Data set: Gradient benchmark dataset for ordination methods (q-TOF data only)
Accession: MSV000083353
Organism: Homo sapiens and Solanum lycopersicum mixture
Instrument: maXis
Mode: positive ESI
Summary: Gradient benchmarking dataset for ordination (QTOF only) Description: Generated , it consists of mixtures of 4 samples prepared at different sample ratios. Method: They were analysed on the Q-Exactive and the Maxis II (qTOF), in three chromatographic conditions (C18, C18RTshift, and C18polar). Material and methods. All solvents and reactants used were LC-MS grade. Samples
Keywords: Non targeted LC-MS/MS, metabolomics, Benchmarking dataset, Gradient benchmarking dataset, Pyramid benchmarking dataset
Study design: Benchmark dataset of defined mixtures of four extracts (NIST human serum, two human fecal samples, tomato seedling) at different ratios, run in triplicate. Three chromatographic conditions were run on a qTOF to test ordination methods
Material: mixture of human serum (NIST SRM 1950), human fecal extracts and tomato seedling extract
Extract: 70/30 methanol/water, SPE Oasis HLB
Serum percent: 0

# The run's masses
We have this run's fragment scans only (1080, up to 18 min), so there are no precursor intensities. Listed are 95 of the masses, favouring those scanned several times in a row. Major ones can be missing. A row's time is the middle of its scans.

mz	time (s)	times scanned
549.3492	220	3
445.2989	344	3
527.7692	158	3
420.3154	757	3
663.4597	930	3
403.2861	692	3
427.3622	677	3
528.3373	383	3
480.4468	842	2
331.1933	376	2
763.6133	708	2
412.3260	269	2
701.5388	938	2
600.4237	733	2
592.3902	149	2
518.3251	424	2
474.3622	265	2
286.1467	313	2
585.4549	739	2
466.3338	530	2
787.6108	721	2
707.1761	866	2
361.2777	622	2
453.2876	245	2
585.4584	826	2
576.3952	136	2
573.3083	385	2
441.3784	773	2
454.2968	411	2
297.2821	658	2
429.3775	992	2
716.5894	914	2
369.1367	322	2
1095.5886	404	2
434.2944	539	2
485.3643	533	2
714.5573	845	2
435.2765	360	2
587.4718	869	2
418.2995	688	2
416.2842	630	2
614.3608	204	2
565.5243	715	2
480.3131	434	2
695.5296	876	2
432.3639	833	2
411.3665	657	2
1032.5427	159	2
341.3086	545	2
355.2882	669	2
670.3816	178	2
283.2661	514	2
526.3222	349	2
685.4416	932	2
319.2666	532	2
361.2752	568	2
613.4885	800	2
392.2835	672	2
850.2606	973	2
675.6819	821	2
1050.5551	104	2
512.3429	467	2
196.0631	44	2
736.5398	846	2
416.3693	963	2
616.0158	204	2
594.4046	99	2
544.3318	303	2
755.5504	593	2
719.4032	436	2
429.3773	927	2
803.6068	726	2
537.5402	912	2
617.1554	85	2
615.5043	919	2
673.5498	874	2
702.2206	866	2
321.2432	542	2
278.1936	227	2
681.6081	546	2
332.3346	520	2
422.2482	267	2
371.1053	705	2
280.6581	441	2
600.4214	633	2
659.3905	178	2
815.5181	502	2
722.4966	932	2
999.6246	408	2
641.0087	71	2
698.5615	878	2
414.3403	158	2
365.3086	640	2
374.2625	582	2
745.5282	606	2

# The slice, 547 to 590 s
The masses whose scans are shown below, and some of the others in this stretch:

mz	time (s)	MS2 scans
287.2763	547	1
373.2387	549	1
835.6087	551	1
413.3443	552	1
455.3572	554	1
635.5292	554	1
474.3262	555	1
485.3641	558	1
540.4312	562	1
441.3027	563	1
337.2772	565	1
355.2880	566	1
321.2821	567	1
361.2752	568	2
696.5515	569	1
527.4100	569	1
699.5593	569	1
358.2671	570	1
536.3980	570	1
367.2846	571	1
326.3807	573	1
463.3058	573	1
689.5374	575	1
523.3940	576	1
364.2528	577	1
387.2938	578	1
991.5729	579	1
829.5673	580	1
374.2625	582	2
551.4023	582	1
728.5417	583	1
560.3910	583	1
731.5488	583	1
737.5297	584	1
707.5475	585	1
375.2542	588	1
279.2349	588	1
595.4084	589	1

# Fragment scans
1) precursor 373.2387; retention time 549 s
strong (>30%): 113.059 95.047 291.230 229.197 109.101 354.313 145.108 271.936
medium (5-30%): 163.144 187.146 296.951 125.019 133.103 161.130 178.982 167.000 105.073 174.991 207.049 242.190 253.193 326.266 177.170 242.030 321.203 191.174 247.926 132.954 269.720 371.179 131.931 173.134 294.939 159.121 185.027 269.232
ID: Small ions: 173.134 C13H17+, 163.144 C7H19N2O2+, 145.108 C5H13N4O+.

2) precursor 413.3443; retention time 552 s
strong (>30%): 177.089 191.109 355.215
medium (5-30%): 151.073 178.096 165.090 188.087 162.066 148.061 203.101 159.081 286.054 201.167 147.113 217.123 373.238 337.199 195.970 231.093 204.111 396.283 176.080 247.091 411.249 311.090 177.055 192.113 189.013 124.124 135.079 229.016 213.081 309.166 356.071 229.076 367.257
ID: Tentative composition C28H45O2+. This scan alone may not settle the call. Much of the strong signal is not assigned to this ion.

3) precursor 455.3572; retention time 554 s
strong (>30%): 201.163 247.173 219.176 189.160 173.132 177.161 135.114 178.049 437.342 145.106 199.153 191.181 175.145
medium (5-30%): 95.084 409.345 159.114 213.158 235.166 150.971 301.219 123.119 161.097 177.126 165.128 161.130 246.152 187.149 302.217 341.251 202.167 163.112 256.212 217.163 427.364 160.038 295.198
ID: Mass differences fit H2O to 437.342. Small ions: 173.132 C13H17+, 165.128 C11H17O+, 163.112 C11H15O+.

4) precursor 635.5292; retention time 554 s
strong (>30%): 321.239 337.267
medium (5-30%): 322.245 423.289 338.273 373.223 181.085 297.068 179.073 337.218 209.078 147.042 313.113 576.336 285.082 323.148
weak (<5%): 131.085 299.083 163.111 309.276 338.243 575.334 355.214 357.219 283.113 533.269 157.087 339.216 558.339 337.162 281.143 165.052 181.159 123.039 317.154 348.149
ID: Tentative composition C39H71O6+. This scan alone may not settle the call. Much of the strong signal is not assigned to this ion.

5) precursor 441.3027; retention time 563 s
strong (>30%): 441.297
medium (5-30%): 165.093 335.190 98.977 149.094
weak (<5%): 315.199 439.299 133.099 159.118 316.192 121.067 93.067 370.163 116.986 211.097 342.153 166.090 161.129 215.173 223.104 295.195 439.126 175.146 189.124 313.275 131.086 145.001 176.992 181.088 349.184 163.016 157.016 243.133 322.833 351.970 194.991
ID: Tentative composition C26H42NaO4+. This scan alone may not settle the call.

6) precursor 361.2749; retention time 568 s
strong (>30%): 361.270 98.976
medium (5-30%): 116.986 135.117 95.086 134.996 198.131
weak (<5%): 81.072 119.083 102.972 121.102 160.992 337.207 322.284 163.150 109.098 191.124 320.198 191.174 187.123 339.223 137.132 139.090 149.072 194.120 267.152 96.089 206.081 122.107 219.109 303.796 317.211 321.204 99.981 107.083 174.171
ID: Small ions: 174.171 C7H20N5+, 135.117 C10H15+, 121.102 C9H13+, 95.086 C7H11+.

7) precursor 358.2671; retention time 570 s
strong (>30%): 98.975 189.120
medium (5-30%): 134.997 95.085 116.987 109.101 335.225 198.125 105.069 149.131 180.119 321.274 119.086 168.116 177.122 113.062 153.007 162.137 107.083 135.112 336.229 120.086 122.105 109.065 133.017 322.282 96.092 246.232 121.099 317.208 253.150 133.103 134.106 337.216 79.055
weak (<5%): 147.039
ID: Small ions: 119.086 C9H11+, 109.101 C8H13+, 109.065 C7H9O+.

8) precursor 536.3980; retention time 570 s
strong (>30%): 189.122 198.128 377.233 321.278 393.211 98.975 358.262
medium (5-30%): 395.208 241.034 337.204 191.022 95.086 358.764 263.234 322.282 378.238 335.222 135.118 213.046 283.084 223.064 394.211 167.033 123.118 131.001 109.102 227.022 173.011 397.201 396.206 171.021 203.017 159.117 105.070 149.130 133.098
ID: Small ions: 159.117 C12H15+, 123.118 C9H15+, 109.102 C8H13+, 105.070 C8H9+, 95.086 C7H11+.

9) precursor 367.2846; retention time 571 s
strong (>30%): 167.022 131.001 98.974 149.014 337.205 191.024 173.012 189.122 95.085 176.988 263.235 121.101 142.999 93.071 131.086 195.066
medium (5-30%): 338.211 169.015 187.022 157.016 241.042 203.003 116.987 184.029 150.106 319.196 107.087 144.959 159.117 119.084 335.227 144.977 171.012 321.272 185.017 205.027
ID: Small ions: 159.117 C12H15+, 131.086 C10H11+, 121.101 C9H13+, 95.085 C7H11+.

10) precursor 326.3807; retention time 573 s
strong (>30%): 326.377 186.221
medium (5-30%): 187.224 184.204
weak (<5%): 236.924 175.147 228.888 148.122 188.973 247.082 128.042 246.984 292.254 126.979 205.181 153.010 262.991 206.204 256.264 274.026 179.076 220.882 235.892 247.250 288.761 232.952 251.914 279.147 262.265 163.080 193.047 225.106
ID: [M]+ of C22H48N; a weak lead is Didecyl-dimethylammonium, CCCCCCCCCC[N+](C)(C)CCCCCCCCCC or something close to it. Class: Organonitrogen compounds.

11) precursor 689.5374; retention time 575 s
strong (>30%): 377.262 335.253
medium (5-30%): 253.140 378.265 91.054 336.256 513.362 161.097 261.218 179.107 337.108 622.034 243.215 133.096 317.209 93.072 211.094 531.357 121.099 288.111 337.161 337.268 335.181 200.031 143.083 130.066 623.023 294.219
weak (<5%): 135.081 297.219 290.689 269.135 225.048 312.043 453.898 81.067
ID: Small ions: 130.066 C9H8N+, 91.054 C7H7+.

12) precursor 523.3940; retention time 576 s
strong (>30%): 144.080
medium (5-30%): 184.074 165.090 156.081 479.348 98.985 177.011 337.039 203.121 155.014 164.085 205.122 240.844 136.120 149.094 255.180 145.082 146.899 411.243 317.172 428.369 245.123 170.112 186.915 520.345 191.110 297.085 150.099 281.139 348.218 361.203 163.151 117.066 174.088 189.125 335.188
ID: Small ions: 156.081 C11H10N+, 144.080 C10H10N+, 117.066 C4H9N2O2+.

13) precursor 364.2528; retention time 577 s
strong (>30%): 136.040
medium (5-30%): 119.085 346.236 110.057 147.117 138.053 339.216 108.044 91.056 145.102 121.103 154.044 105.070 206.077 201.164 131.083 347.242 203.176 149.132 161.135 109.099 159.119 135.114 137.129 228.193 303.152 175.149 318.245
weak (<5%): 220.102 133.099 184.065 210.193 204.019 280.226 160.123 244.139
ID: Tentative composition C21H34NO4+.

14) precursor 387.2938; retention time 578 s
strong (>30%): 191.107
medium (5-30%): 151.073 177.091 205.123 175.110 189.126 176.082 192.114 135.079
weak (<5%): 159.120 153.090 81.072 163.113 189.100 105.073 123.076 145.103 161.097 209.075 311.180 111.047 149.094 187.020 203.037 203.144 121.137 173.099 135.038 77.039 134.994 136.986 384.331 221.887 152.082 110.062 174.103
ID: Tentative composition C25H39O3+. This scan alone may not settle the call.
Ranked candidates: 11'-Carboxy-gamma-chromanol, Cc1c(O)cc2c(c1C)OC(C)(CCCC(C)CCCC(C)CCC(=O)O)CC2 as [M+H-H2O]+ (0.18); CC(=O)C(C)CCCC(C)=CCCC1(C)CCc2c(C)c(O)c(C)c(C)c2O1 as [M+H]+ (0.04); something else (0.78)

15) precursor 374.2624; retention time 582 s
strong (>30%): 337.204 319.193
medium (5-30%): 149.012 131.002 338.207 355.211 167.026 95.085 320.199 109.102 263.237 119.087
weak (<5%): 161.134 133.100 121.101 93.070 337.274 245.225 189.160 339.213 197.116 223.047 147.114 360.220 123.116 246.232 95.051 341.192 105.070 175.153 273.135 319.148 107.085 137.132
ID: Small ions: 109.102 C8H13+, 95.085 C7H11+.

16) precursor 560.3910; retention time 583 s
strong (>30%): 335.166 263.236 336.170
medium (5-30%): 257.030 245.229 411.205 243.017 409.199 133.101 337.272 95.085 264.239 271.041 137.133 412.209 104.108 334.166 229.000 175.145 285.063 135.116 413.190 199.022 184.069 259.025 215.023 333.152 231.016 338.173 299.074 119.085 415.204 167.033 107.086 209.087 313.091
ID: Small ions: 137.133 C10H17+, 119.085 C9H11+, 107.086 C8H11+, 104.108 C5H14NO+.

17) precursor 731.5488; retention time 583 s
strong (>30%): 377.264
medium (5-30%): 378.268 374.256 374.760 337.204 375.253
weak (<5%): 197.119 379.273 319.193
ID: Tentative composition C42H76NaO8+. This ion alone may not settle the call.

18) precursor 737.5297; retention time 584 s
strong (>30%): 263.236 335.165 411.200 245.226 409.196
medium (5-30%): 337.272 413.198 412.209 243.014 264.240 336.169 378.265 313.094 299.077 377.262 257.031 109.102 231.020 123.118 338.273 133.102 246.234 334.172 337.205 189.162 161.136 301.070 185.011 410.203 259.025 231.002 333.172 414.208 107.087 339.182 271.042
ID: Small ions: 133.102 C10H13+, 123.118 C9H15+.

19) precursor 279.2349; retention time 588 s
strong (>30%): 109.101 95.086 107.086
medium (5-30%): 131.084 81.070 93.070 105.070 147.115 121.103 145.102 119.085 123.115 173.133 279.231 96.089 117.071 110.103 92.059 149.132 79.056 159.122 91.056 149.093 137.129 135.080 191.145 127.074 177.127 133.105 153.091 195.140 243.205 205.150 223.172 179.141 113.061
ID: Likely the lipid FA 18:3 (C18H30O2, [M+H]+).

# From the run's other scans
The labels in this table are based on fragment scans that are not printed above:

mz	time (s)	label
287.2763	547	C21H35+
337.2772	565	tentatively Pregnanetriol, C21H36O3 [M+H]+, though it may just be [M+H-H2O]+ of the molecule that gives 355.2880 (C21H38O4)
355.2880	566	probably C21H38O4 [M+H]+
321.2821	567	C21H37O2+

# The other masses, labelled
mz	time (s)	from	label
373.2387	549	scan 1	unknown
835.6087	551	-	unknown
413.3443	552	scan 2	tentatively C28H45O2+ (the spectrum may be mixed)
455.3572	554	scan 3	unknown
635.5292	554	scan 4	tentatively C39H71O6+ (the spectrum may be mixed)
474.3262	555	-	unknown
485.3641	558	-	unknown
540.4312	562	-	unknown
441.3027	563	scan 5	tentatively C26H42NaO4+
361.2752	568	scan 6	unknown
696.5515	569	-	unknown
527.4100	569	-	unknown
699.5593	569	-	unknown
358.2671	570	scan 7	unknown
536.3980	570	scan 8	unknown
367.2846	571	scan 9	unknown
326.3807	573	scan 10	tentatively Didecyl-dimethylammonium or an isomer, C22H48N [M]+, usually a lab contaminant
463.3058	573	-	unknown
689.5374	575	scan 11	unknown
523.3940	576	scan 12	unknown
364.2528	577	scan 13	tentatively C21H34NO4+
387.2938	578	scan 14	tentatively C25H39O3+
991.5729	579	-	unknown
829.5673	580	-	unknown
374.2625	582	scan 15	unknown
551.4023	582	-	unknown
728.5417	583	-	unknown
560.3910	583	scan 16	unknown
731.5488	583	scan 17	tentatively C42H76NaO8+
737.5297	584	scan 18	unknown
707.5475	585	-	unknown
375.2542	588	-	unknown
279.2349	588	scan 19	likely FA 18:3, C18H30O2 [M+H]+
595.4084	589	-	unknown